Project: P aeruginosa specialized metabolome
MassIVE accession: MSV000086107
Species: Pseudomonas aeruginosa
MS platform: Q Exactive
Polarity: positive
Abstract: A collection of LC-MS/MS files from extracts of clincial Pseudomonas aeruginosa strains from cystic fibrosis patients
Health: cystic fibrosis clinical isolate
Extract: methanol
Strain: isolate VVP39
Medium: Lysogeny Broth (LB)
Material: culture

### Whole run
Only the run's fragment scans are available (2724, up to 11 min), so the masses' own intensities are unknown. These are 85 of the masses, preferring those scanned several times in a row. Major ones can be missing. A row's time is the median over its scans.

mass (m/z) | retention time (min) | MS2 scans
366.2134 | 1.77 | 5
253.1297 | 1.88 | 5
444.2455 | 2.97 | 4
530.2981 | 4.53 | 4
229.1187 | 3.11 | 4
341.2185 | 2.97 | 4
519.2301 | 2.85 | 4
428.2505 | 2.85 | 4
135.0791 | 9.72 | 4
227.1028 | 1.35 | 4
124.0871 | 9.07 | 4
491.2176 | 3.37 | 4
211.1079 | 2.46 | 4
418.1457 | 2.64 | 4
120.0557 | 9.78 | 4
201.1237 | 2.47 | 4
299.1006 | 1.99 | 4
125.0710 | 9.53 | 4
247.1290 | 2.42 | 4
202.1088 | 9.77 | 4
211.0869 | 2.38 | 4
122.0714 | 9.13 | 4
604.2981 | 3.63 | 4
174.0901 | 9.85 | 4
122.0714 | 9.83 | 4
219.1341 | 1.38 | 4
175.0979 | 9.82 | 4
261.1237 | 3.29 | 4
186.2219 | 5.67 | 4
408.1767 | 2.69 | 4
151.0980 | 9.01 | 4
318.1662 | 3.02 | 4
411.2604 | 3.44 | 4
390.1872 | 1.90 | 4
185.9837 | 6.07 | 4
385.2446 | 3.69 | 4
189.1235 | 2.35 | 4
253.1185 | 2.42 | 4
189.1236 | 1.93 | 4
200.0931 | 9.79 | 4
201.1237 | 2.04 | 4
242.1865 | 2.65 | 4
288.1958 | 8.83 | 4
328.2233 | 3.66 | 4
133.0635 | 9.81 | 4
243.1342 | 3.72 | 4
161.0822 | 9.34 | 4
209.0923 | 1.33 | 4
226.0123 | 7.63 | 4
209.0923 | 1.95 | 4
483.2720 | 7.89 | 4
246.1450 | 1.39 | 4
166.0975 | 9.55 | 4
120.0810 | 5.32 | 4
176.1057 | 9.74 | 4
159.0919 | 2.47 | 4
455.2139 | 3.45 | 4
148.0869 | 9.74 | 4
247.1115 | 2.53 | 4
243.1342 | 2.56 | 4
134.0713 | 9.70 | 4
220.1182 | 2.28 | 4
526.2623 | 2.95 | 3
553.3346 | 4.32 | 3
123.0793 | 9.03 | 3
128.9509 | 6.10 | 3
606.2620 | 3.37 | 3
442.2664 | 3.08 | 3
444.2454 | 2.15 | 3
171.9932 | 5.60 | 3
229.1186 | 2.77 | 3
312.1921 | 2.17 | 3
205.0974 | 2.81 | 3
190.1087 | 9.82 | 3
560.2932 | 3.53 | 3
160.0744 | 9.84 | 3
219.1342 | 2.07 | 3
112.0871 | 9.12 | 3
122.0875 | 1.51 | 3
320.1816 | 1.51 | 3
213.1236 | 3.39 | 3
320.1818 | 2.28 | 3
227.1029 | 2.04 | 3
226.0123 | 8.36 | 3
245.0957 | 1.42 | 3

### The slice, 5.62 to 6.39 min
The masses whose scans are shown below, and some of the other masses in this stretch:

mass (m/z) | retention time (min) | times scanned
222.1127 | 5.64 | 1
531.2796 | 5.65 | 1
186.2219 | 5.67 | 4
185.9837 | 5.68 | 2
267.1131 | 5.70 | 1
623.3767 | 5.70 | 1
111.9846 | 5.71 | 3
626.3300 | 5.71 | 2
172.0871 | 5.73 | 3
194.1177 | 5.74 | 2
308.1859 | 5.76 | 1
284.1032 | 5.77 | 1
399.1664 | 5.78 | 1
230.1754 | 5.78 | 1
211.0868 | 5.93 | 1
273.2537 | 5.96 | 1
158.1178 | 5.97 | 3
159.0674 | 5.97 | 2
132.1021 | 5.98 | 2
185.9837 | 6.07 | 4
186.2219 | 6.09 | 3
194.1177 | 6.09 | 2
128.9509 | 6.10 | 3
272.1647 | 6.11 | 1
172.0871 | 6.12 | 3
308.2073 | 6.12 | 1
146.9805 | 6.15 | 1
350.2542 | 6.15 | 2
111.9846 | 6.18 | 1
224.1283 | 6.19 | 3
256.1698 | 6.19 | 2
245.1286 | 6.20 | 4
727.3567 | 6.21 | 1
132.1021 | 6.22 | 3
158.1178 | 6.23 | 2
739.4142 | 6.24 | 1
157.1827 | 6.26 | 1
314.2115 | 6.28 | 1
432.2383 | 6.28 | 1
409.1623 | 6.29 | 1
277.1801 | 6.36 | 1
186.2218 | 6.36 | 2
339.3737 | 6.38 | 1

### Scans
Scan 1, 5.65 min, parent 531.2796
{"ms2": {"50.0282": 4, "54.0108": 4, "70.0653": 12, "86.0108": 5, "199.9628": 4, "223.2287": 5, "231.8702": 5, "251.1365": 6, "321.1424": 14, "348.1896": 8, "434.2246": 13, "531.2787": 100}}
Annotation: Likely formula C25H40N4O7 ([M+Na]+, ion C25H40N4NaO7+). This scan alone may not settle the call.
Annotated peaks: 70.0653 C4H8N+; 251.1365 C11H20N2NaO3+; 321.1424 C14H22N2NaO5+; 348.1896 C16H27N3NaO4+ (C9H13NO3 lost); 531.2787 C25H40N4NaO7+ precursor

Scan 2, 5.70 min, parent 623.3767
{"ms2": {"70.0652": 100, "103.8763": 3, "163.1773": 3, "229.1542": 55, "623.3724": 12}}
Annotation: Tentative composition C30H51N6O8+.
Annotated peaks: 70.0652 C4H8N+; 229.1542 C11H21N2O3+; 623.3724 C30H51N6O8+ precursor

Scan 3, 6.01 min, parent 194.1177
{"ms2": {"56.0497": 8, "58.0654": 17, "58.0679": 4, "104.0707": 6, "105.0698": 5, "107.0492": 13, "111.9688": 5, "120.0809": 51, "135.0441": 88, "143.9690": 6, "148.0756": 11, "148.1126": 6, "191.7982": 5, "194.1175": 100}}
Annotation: Composition C11H16NO2+; not identified further.
Annotated peaks: 56.0497 C3H6N+ (C8H10O2 lost); 58.0654 C3H8N+ (C8H8O2 lost); 104.0707 C4H10NO2+ (C7H6 lost); 105.0698 C8H9+ (C3H7NO2 lost); 107.0492 C7H7O+ (C4H9NO lost); 120.0809 C8H10N+ (C3H6O2 lost); 135.0441 C8H7O2+ (C3H9N lost); 148.0756 C9H10NO+ (C2H6O lost); 148.1126 C10H14N+ (CH2O2 lost); 194.1175 C11H16NO2+ precursor

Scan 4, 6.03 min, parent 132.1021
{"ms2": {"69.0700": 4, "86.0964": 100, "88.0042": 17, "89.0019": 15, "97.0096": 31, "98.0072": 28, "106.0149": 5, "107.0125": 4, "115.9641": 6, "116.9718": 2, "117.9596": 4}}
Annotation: Likely formula C6H13NO2 ([M+H]+, ion C6H14NO2+). Likely class: Carboxylic acids and derivatives.
Annotated peaks: 86.0964 C5H12N+ (CH2O2 lost)
Ranked candidates for C6H13NO2 [M+H]+: Leucine, CC(C)CC(N)C(=O)O (0.13); Isoleucine, CCC(C)C(N)C(=O)O (0.06); Norleucine, CCCCC(N)C(=O)O (0.04); other (0.77)

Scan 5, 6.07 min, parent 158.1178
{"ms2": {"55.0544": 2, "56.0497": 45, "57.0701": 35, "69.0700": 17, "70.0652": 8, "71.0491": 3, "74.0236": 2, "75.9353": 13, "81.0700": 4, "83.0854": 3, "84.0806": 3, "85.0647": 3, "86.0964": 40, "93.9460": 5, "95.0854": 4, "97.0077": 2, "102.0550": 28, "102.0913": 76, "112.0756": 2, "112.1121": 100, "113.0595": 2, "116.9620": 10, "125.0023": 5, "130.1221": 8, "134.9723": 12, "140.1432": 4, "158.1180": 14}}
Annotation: Likely formula C8H15NO2 ([M+H]+, ion C8H16NO2+). Likely class: Carboxylic acids and derivatives.
Annotated peaks: 56.0497 C3H6N+ (C5H10O2 lost); 57.0701 C4H9+ (C4H7NO2 lost); 69.0700 C5H9+ (C3H7NO2 lost); 70.0652 C4H8N+ (C4H8O2 lost); 86.0964 C5H12N+ (C3H4O2 lost); 102.0550 C4H8NO2+ (C4H8 lost); 102.0913 C5H12NO+ (C3H4O lost); 112.1121 C7H14N+ (CH2O2 lost); 130.1221 C7H16NO+ (CO lost); 158.1180 C8H16NO2+ precursor

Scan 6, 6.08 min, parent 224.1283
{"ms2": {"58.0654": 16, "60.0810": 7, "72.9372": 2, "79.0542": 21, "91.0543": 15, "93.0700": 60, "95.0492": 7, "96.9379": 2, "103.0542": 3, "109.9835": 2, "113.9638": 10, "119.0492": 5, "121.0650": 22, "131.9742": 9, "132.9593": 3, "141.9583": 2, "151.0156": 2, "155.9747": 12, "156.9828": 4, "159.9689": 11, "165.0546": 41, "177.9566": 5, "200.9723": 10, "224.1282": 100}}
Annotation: Composition C12H18NO3+; not identified further.
Annotated peaks: 58.0654 C3H8N+ (C9H10O3 lost); 60.0810 C3H10N+ (C9H8O3 lost); 79.0542 C6H7+ (C6H11NO3 lost); 91.0543 C7H7+ (C5H11NO3 lost); 93.0700 C7H9+ (C5H9NO3 lost); 95.0492 C6H7O+ (C6H11NO2 lost); 103.0542 C8H7+ (C4H11NO3 lost); 119.0492 C8H7O+ (C4H11NO2 lost); 121.0650 C8H9O+ (C4H9NO2 lost); 165.0546 C9H9O3+ (C3H9N lost); 224.1282 C12H18NO3+ precursor

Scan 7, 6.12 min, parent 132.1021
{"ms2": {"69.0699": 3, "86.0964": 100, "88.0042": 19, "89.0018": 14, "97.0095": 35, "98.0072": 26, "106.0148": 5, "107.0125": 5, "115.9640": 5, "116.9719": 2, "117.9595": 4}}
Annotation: Likely formula C6H13NO2 ([M+H]+, ion C6H14NO2+). Likely class: Carboxylic acids and derivatives.
Annotated peaks: 86.0964 C5H12N+ (CH2O2 lost)
Ranked candidates for C6H13NO2 [M+H]+: Leucine, CC(C)CC(N)C(=O)O (0.13); Isoleucine, CCC(C)C(N)C(=O)O (0.06); Norleucine, CCCCC(N)C(=O)O (0.04); other (0.77)

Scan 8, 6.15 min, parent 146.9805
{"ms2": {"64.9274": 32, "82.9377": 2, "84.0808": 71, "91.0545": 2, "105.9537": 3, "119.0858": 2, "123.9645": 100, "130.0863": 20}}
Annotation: Likely inorganic or metal-containing ion.

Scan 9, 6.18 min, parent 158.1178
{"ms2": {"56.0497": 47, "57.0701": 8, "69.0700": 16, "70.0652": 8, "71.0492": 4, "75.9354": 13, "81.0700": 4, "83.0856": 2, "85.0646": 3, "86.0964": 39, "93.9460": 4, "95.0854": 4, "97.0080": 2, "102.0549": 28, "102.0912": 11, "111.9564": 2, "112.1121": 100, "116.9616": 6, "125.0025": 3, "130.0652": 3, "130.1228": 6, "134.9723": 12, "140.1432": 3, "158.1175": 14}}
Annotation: Likely formula C8H15NO2 ([M+H]+, ion C8H16NO2+). Likely class: Carboxylic acids and derivatives.
Annotated peaks: 56.0497 C3H6N+ (C5H10O2 lost); 57.0701 C4H9+ (C4H7NO2 lost); 69.0700 C5H9+ (C3H7NO2 lost); 70.0652 C4H8N+ (C4H8O2 lost); 86.0964 C5H12N+ (C3H4O2 lost); 102.0549 C4H8NO2+ (C4H8 lost); 102.0912 C5H12NO+ (C3H4O lost); 112.1121 C7H14N+ (CH2O2 lost); 130.1228 C7H16NO+ (CO lost); 158.1175 C8H16NO2+ precursor

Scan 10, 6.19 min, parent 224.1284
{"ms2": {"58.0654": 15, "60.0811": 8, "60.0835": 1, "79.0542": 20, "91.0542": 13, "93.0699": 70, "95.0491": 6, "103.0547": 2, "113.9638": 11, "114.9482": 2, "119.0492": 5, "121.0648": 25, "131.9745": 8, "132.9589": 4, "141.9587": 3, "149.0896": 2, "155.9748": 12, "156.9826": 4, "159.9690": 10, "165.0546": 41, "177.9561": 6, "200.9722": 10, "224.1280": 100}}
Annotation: Composition C12H18NO3+; not identified further.
Annotated peaks: 58.0654 C3H8N+ (C9H10O3 lost); 60.0811 C3H10N+ (C9H8O3 lost); 79.0542 C6H7+ (C6H11NO3 lost); 91.0542 C7H7+ (C5H11NO3 lost); 93.0699 C7H9+ (C5H9NO3 lost); 95.0491 C6H7O+ (C6H11NO2 lost); 119.0492 C8H7O+ (C4H11NO2 lost); 121.0648 C8H9O+ (C4H9NO2 lost); 165.0546 C9H9O3+ (C3H9N lost); 224.1280 C12H18NO3+ precursor

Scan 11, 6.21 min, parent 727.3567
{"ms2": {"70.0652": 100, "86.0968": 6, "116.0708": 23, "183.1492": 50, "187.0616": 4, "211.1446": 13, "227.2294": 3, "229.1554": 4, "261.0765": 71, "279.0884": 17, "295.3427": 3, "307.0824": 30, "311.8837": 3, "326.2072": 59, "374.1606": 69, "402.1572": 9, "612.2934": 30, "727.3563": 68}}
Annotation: Low-mass fragments fit 116.0708 C5H10NO2+, 86.0968 C5H12N+, 70.0652 C4H8N+. Possible markers: 70.0652 (proline immonium).

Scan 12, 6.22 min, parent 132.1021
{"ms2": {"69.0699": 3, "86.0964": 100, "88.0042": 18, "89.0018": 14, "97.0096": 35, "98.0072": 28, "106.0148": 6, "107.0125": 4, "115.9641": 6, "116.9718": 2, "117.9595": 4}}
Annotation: Likely formula C6H13NO2 ([M+H]+, ion C6H14NO2+). Likely class: Carboxylic acids and derivatives.
Annotated peaks: 86.0964 C5H12N+ (CH2O2 lost)
Ranked candidates for C6H13NO2 [M+H]+: Leucine, CC(C)CC(N)C(=O)O (0.13); Isoleucine, CCC(C)C(N)C(=O)O (0.06); Norleucine, CCCCC(N)C(=O)O (0.04); other (0.77)

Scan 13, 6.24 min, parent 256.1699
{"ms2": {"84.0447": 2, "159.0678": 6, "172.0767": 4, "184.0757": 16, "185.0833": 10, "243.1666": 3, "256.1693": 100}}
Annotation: Level 4: C17H22NO+.
Annotated peaks: 84.0447 C4H6NO+ (C13H16 lost); 159.0678 C10H9NO+•; 184.0757 C12H10NO+ (C5H12 lost); 185.0833 C12H11NO+•; 256.1693 C17H22NO+ precursor

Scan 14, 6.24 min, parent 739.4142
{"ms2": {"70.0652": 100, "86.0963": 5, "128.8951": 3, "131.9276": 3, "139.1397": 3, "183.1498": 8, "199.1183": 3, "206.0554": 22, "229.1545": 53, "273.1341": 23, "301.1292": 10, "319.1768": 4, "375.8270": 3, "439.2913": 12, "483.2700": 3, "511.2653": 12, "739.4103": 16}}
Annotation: Tentative composition C37H55N8O8+.
Annotated peaks: 70.0652 C4H8N+; 86.0963 C5H12N+; 183.1498 C10H19N2O+; 206.0554 C9H8N3O3+; 229.1545 C11H21N2O3+; 301.1292 C15H17N4O3+; 439.2913 C22H39N4O5+; 511.2653 C26H35N6O5+; 739.4103 C37H55N8O8+ precursor

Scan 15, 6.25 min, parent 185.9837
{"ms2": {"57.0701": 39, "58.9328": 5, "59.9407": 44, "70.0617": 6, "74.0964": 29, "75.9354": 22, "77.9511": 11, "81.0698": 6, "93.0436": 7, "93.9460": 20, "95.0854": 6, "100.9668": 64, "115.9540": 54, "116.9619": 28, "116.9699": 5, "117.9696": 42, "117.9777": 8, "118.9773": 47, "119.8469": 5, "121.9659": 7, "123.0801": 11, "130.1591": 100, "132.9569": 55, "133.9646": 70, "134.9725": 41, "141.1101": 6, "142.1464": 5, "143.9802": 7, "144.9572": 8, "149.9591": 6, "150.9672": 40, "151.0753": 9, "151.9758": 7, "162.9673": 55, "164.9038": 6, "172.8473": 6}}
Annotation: Likely inorganic or metal-containing ion.

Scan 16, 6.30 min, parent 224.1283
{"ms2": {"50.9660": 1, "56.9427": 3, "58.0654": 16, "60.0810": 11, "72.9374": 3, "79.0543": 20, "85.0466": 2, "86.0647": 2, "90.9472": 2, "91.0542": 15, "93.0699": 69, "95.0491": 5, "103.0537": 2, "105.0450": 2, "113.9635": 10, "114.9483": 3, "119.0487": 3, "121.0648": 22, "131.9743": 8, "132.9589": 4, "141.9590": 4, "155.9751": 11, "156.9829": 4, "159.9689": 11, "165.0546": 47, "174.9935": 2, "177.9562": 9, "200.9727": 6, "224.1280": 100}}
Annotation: Composition C12H18NO3+; not identified further.
Annotated peaks: 58.0654 C3H8N+ (C9H10O3 lost); 60.0810 C3H10N+ (C9H8O3 lost); 79.0543 C6H7+ (C6H11NO3 lost); 91.0542 C7H7+ (C5H11NO3 lost); 93.0699 C7H9+ (C5H9NO3 lost); 95.0491 C6H7O+ (C6H11NO2 lost); 119.0487 C8H7O+ (C4H11NO2 lost); 121.0648 C8H9O+ (C4H9NO2 lost); 165.0546 C9H9O3+ (C3H9N lost); 224.1280 C12H18NO3+ precursor

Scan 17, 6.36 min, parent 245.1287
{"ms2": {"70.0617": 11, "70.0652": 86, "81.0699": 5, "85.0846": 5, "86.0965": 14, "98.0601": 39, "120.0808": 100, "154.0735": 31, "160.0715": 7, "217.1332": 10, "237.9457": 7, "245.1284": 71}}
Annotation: Composition C14H17N2O2+; not identified further. Likely class: Carboxylic acids and derivatives.
Annotated peaks: 70.0652 C4H8N+ (C10H9NO2 lost); 81.0699 C6H9+ (C8H8N2O2 lost); 86.0965 C5H12N+ (C9H5NO2 lost); 98.0601 C5H8NO+ (C9H9NO lost); 120.0808 C8H10N+ (C6H7NO2 lost); 154.0735 C7H10N2O2+•; 217.1332 C13H17N2O+ (CO lost); 245.1284 C14H17N2O2+ precursor

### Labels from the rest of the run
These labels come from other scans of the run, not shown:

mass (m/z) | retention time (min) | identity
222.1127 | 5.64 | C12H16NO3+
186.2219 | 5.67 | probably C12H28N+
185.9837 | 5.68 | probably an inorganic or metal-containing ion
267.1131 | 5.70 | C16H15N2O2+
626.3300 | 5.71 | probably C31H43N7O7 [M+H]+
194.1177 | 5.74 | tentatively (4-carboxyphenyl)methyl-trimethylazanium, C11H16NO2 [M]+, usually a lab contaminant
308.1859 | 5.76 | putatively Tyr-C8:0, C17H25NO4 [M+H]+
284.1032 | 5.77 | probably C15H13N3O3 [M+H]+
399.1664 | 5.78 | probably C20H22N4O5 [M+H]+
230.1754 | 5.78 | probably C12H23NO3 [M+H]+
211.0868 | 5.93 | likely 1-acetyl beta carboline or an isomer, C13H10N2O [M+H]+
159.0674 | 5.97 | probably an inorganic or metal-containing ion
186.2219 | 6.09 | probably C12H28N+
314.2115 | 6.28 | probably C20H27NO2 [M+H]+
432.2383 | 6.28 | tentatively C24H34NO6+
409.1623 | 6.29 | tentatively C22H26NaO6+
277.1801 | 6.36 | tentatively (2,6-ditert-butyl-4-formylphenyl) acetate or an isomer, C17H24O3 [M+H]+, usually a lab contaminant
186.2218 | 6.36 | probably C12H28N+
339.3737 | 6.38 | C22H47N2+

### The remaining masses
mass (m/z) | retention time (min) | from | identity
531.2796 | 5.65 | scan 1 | probably C25H40N4O7 [M+Na]+
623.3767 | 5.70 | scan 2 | tentatively C30H51N6O8+
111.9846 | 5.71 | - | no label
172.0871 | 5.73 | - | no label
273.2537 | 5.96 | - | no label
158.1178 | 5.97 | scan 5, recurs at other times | probably C8H15NO2 [M+H]+ (perhaps background, or a peak's tail)
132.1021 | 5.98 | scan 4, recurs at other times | probably C6H13NO2 [M+H]+ (perhaps background, or a peak's tail)
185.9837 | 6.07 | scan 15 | probably an inorganic or metal-containing ion
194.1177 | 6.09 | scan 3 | C11H16NO2+
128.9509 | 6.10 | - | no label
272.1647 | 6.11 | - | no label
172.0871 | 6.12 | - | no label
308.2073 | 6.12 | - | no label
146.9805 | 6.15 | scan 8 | probably an inorganic or metal-containing ion
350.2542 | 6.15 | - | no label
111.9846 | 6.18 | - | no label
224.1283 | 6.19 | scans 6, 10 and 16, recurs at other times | C12H18NO3+ (perhaps background, or a peak's tail)
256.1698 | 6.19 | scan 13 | C17H22NO+
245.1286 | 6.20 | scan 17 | C14H17N2O2+
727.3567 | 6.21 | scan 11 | no label
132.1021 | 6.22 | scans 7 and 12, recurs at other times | probably C6H13NO2 [M+H]+ (perhaps background, or a peak's tail)
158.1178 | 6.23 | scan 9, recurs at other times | probably C8H15NO2 [M+H]+ (perhaps background, or a peak's tail)
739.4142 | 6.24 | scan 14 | tentatively C37H55N8O8+
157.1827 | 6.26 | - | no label